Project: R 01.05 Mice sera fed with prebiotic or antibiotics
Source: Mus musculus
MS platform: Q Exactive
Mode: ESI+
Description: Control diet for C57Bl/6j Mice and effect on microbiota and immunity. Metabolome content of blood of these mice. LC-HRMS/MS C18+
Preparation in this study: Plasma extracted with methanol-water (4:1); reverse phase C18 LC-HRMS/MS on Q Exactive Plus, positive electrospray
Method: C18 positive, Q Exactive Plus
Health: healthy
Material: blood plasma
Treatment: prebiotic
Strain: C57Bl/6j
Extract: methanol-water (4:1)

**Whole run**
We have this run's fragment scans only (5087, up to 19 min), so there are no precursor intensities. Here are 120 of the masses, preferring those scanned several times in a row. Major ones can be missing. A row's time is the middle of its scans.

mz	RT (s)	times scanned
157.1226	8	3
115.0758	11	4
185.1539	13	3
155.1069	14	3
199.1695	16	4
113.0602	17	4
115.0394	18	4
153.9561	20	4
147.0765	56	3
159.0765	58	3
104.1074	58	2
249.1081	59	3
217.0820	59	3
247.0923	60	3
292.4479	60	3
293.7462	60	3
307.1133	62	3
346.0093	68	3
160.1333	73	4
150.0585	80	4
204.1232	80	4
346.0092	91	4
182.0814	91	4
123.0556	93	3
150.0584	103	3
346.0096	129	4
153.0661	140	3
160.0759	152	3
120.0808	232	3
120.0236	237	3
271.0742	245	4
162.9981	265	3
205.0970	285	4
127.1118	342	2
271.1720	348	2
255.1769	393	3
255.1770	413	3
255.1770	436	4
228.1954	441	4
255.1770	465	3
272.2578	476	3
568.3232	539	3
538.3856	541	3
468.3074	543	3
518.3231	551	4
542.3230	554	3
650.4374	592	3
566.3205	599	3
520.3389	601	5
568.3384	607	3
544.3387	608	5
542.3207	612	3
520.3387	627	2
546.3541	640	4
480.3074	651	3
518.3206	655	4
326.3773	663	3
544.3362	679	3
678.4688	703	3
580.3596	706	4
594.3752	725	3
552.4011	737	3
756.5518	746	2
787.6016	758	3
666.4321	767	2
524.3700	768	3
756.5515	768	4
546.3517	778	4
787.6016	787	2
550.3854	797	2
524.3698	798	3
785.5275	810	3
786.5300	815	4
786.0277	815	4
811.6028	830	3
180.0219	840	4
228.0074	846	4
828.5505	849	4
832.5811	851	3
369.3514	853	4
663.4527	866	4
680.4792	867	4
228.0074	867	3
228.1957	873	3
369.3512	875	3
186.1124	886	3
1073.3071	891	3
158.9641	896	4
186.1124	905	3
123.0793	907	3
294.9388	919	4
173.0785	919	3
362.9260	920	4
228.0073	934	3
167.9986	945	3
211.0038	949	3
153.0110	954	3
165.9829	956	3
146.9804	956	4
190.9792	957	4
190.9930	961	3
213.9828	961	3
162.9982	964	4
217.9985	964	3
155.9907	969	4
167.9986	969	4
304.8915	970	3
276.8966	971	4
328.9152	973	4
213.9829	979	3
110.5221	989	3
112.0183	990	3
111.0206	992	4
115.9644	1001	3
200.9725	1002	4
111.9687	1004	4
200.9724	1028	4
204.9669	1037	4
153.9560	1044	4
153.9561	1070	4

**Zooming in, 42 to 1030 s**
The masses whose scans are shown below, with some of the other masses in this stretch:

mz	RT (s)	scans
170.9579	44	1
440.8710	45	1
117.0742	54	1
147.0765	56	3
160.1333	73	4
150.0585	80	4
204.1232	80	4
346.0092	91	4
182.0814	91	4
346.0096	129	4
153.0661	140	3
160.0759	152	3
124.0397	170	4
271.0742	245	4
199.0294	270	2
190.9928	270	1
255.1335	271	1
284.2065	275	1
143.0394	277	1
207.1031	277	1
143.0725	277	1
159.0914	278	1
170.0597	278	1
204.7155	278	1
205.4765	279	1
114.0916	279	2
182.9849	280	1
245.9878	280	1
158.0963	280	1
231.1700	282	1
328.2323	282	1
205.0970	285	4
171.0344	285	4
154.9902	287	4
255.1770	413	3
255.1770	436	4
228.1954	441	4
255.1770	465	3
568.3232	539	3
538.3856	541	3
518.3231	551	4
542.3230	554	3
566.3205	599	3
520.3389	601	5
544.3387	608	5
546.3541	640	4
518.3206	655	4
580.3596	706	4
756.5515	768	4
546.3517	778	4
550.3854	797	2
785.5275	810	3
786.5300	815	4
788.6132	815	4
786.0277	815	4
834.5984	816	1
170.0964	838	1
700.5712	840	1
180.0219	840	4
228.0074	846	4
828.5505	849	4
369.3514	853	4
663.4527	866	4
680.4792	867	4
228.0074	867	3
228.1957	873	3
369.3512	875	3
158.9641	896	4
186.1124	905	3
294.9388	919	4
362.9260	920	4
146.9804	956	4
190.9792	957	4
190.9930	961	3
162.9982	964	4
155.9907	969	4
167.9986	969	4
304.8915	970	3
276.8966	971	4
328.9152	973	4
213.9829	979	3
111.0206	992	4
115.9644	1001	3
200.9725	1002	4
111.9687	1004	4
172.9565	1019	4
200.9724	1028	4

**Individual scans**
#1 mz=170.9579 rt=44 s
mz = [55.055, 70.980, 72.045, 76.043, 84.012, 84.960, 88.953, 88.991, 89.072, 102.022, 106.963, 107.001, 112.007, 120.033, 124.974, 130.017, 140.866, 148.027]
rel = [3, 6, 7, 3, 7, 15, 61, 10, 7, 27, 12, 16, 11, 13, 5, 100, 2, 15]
No confident formula. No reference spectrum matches.

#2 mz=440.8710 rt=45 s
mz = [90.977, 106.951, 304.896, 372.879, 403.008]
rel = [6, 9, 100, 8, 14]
Reads as inorganic or metal-containing ion. Estimated probability 0.65.

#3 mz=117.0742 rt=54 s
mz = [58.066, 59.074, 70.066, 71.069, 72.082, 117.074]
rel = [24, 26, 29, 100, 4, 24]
Losses from the precursor: CH2O2 to 71.069. Composition C5H10NO2+; not identified further. The selected precursor is its M+1 isotope peak.

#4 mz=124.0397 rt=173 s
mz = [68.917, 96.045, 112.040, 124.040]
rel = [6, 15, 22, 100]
Composition C6H6NO2+; not identified further. Estimated probability 0.94.

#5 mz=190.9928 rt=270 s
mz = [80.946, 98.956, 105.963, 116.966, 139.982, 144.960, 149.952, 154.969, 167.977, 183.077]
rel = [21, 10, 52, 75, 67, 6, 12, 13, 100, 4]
Reads as inorganic or metal-containing ion. Estimated probability 0.80.

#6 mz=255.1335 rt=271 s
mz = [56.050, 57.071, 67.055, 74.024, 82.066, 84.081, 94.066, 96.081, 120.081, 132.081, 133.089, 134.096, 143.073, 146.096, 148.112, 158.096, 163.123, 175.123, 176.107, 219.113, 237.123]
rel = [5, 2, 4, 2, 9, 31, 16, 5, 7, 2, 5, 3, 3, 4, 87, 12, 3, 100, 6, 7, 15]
Losses from the precursor: H2O to 237.123. Likely pyrraline, NC(CCCCn1c(C=O)ccc1CO)C(=O)O (C12H18N2O4, [M+H]+). Estimated probability 0.70. Likely class: Carboxylic acids and derivatives.
Candidates for C12H18N2O4 [M+H]+, with the chance of each: pyrraline, NC(CCCCn1c(C=O)ccc1CO)C(=O)O: 0.70; NC(CCCCc1cc(CO)[nH]c1C=O)C(=O)O: 0.04; not listed: 0.26

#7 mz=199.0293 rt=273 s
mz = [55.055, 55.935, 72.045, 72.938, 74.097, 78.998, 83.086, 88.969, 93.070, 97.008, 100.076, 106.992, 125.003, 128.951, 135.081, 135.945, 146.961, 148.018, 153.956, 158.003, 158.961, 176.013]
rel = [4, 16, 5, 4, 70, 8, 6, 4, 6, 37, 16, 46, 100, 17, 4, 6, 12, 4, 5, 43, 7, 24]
No confident formula. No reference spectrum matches.

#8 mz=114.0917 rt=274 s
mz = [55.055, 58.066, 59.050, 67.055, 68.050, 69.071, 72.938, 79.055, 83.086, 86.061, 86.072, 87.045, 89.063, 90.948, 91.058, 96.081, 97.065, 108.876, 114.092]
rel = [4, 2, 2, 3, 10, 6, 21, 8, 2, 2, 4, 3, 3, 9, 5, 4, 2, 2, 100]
Losses from the precursor: H2O to 96.081, H2O + NH3 to 79.055, CH3NO to 69.071, C2H6O to 68.050. Fragment formulas: 96.081 C6H10N+, 79.055 C6H7+, 69.071 C5H9+, 68.050 C4H6N+, 67.055 C5H7+, 55.055 C4H7+. Ion C6H12NO+, likely [M+H]+ of C6H11NO; structure open.

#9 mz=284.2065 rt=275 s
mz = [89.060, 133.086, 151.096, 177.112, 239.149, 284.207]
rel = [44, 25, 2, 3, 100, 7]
Losses from the precursor: C2H7N to 239.149. Assigned product ions: 239.149 C10H23O6+, 133.086 C6H13O3+, 89.060 C4H9O2+. Tentatively 3,6,9,12,15-Pentaoxaheptadecan-1-ol, CCOCCOCCOCCOCCOCCO (C12H26O6, [M+NH4]+). Estimated probability 0.54. Likely class: Organooxygen compounds.
Candidates for C12H26O6 [M+NH4]+, with the chance of each: 3,6,9,12,15-Pentaoxaheptadecan-1-ol, CCOCCOCCOCCOCCOCCO: 0.54; not listed: 0.46

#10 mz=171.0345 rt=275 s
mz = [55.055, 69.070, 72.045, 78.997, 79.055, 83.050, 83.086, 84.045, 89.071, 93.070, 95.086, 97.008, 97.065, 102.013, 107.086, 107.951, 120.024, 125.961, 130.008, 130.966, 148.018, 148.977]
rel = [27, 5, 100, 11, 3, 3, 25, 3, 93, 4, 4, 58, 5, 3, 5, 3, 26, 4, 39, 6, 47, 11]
No confident formula. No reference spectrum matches.

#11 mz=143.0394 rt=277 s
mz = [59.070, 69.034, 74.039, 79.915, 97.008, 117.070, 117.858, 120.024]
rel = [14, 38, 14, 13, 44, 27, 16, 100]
No confident formula. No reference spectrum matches.

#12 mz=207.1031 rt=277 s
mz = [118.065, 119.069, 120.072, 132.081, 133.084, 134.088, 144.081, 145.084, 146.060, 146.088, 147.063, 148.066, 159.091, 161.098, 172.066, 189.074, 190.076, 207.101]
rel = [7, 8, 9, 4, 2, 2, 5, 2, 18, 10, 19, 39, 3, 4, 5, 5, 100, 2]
Tentative composition C11H13N2O2+. The selected precursor is its M+2 isotope peak.

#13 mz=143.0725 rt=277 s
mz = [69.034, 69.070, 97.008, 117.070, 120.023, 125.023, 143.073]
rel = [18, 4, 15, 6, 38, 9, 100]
No confident formula. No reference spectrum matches.

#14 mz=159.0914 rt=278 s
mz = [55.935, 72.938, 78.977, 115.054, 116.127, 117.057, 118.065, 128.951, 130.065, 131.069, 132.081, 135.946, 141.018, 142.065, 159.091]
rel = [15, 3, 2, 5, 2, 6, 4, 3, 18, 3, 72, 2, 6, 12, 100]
Losses from the precursor: NH3 to 142.065, HCN to 132.081. Peaks explained: 142.065 C10H8N+, 132.081 C9H10N+, 130.065 C9H8N+, 118.065 C8H8N+, 115.054 C9H7+. Ion C10H11N2+, likely [M+H]+ of C10H10N2; structure open. Estimated probability 0.80.
Candidates for C10H10N2 [M+H]+, with the chance of each: 1,2,3,4-tetrahydropyrrolo[2,3-b]indole, c1ccc2c3c([nH]c2c1)NCC3: 0.15; not listed: 0.85

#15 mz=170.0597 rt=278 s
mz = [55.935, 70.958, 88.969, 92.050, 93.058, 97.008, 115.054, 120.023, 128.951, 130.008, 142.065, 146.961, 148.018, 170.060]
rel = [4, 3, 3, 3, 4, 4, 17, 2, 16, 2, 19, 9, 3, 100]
Losses from the precursor: CO to 142.065. Assigned ions: 142.065 C10H8N+, 115.054 C9H7+. Composition C11H8NO+; not identified further. Possibly formed in the source.

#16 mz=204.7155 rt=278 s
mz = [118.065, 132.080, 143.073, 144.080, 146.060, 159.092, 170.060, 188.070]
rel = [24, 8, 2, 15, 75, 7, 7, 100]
No confident formula. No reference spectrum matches.

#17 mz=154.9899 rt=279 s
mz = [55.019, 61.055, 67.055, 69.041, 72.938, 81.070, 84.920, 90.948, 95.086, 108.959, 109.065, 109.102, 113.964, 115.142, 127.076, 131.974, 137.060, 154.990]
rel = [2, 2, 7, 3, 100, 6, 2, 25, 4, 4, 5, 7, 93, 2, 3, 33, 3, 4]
Reads as inorganic or metal-containing ion. Estimated probability 0.80.

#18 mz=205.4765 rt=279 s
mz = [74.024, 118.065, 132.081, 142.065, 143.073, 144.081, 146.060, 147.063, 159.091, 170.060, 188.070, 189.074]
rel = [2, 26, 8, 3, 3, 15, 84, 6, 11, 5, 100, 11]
No confident formula. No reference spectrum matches.

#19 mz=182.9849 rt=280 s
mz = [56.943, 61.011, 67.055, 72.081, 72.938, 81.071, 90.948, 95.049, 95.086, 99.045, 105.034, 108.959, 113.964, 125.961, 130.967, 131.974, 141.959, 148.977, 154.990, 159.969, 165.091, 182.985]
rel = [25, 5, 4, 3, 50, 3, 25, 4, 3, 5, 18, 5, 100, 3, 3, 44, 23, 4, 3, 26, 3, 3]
Reads as inorganic or metal-containing ion. This scan alone may not settle the call. Estimated probability 0.78.

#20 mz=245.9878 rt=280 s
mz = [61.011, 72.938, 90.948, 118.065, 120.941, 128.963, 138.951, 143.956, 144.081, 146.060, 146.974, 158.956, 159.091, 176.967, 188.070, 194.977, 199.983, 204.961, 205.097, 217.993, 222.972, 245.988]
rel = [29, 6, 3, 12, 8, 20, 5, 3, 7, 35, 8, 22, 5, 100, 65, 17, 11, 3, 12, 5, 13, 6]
Losses from the precursor: CH2O2 to 199.983. No confident formula. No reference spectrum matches.

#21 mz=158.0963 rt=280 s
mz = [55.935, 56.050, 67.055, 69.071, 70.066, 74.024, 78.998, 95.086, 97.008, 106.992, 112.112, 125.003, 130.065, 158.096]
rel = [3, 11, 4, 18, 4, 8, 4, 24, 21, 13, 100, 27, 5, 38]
Tentative composition C11H12N+. Possibly formed in the source. Much of the strong signal is not assigned to this ion.

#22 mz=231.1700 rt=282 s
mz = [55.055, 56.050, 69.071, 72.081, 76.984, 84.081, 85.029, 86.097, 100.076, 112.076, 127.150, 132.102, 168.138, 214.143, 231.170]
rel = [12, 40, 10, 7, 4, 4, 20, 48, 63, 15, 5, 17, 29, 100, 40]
Losses from the precursor: NH3 to 214.143. Tentatively 2-(5-aminopentanoylamino)-4-methylpentanoic acid, CC(C)CC(NC(=O)CCCCN)C(=O)O or a related isomer (C11H22N2O3, [M+H]+). Estimated probability 0.56. Likely class: Carboxylic acids and derivatives.

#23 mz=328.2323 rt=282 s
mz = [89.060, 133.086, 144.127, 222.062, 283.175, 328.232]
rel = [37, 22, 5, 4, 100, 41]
Losses from the precursor: C2H7N to 283.175. Tentatively CCOCCOCCOCCOCCOCCOCCO (C14H30O7, [M+NH4]+). Estimated probability 0.57. Likely class: Organooxygen compounds. This scan alone may not settle the call.
Candidates for C14H30O7 [M+NH4]+, with the chance of each: CCOCCOCCOCCOCCOCCOCCO: 0.57; not listed: 0.43

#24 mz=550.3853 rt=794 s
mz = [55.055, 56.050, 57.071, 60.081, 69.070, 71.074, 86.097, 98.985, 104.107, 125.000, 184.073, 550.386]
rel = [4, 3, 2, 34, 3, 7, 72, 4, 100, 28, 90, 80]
Peaks explained: 184.073 C5H15NO4P+, 104.107 C5H14NO+, 86.097 C5H12N+, 60.081 C3H10N+. Fragments are those of a lysophosphatidylcholine. Mass fits LPC 20:1, C28H56NO7P, as [M+H]+.

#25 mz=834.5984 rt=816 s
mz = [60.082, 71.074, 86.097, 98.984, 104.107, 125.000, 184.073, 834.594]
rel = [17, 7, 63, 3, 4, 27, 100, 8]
Assigned ions: 184.073 C5H15NO4P+, 125.000 C2H6O4P+, 104.107 C5H14NO+, 86.097 C5H12N+, 60.082 C3H10N+. Lipid: PC 40:6 (C48H84NO8P, [M+H]+). Sum composition; the individual chains are not resolved.

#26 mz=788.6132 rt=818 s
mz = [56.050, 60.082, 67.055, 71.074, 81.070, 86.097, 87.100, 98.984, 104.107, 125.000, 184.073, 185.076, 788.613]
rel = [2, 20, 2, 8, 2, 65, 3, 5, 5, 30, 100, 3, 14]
Fragments: 184.073 C5H15NO4P+, 86.097 C5H12N+. PC 36:1, C44H86NO8P, [M+H]+; phosphatidylcholine by its class-specific fragments.

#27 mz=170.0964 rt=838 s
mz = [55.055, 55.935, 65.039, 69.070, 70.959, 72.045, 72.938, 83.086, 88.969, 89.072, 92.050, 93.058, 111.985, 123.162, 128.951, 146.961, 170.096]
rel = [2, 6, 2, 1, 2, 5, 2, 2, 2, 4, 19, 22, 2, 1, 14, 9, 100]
Assigned product ions: 92.050 C6H6N+, 65.039 C5H5+, 55.055 C4H7+. Composition C12H12N+; not identified further. Estimated probability 1.00. Likely class: Benzene and substituted derivatives.

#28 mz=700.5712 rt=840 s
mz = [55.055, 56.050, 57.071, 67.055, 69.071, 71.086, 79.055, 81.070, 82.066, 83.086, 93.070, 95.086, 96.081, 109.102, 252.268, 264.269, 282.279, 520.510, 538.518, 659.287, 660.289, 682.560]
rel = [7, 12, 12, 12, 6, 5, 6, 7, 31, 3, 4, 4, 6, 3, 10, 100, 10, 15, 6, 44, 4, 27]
Fragments are those of a hexosylceramide. Mass fits HexCer 18:1;O2/16:0, C40H77NO8, as [M+H]+. Double-bond positions are not determined.

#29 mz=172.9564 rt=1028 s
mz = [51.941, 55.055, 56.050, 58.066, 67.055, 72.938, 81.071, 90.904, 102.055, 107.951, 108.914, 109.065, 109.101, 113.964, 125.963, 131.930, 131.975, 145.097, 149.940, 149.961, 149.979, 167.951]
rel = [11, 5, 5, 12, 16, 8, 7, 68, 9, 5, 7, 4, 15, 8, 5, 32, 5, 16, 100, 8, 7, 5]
Reads as inorganic or metal-containing ion. Estimated probability 0.80.

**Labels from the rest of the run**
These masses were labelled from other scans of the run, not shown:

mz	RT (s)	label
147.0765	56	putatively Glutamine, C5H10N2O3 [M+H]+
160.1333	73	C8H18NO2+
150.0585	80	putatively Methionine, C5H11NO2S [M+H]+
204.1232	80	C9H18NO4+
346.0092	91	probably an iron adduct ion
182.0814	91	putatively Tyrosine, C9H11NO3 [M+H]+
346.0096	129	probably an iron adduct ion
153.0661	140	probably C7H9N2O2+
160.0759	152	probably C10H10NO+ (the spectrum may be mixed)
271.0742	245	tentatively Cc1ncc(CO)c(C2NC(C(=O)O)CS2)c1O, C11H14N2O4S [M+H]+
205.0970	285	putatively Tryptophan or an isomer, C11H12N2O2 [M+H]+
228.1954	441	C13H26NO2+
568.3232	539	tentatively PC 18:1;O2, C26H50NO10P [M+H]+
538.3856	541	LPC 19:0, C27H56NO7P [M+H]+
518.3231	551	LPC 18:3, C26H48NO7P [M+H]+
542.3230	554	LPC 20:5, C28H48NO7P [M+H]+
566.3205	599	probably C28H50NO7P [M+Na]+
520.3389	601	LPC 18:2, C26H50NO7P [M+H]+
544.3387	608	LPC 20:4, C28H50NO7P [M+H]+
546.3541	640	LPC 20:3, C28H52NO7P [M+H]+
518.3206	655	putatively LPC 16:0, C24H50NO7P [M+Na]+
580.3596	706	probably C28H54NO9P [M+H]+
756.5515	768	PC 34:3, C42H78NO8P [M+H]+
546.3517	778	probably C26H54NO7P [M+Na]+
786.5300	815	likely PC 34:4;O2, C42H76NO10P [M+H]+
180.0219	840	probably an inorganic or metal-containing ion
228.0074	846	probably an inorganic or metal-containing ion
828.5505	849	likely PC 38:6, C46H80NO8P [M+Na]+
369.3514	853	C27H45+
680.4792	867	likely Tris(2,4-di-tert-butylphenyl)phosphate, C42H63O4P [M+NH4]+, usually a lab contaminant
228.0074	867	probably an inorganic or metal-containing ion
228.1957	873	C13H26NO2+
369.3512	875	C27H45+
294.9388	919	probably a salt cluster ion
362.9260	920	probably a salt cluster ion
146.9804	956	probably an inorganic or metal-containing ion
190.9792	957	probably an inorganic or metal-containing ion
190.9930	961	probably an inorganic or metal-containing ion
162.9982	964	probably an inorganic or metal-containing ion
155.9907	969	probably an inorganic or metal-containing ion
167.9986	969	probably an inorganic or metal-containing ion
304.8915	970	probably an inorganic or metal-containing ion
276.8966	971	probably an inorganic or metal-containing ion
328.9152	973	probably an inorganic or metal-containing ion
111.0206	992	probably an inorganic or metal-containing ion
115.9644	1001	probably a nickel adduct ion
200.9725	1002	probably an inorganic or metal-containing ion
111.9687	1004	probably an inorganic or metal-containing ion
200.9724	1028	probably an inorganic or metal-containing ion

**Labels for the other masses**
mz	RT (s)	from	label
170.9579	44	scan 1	not assigned
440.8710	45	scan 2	probably an inorganic or metal-containing ion
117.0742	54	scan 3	perhaps an isotope peak of C5H10NO2+
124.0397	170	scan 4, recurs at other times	C6H6NO2+ (perhaps background, or a peak's tail)
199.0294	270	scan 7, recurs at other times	not assigned (perhaps background, or a peak's tail)
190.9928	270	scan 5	probably an inorganic or metal-containing ion
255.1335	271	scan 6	likely pyrraline, C12H18N2O4 [M+H]+
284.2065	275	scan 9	tentatively 3,6,9,12,15-Pentaoxaheptadecan-1-ol, C12H26O6 [M+NH4]+, usually a lab contaminant
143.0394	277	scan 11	not assigned
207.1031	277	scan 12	perhaps an isotope peak of C11H13N2O2+
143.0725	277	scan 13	not assigned
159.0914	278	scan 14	probably C10H10N2 [M+H]+
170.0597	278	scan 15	probably C11H8NO+
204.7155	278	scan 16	not assigned
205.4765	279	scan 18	not assigned
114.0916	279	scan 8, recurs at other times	probably C6H11NO [M+H]+ (perhaps background, or a peak's tail)
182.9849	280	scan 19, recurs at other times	probably an inorganic or metal-containing ion (perhaps background, or a peak's tail)
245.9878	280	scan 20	not assigned
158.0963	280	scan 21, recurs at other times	tentatively C11H12N+ (the spectrum may be mixed) (perhaps background, or a peak's tail)
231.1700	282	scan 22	tentatively 2-(5-aminopentanoylamino)-4-methylpentanoic acid or an isomer, C11H22N2O3 [M+H]+
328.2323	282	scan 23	tentatively CCOCCOCCOCCOCCOCCOCCO, C14H30O7 [M+NH4]+, usually a lab contaminant
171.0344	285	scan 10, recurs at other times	not assigned (perhaps background, or a peak's tail)
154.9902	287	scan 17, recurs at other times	probably an inorganic or metal-containing ion (perhaps background, or a peak's tail)
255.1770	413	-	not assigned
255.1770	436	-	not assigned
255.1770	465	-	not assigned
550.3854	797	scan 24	LPC 20:1, C28H56NO7P [M+H]+
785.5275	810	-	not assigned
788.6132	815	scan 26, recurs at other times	PC 36:1, C44H86NO8P [M+H]+ (perhaps background, or a peak's tail)
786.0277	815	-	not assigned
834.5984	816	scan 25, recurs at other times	PC 40:6, C48H84NO8P [M+H]+ (perhaps background, or a peak's tail)
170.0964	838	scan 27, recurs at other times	C12H12N+ (perhaps background, or a peak's tail)
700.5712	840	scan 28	HexCer 18:1;O2/16:0, C40H77NO8 [M+H]+
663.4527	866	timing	probably [M+H]+ of the molecule that gives 680.4792 (likely Tris(2,4-di-tert-butylphenyl)phosphate), usually a lab contaminant
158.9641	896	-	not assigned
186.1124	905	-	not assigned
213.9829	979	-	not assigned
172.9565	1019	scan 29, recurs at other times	probably an inorganic or metal-containing ion (perhaps background, or a peak's tail)

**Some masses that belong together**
- At 867 s, 2 masses probably come from one molecule, likely Tris(2,4-di-tert-butylphenyl)phosphate (C42H63O4P), usually a lab contaminant: 680.4792 [M+NH4]+ and 663.4527 [M+H]+.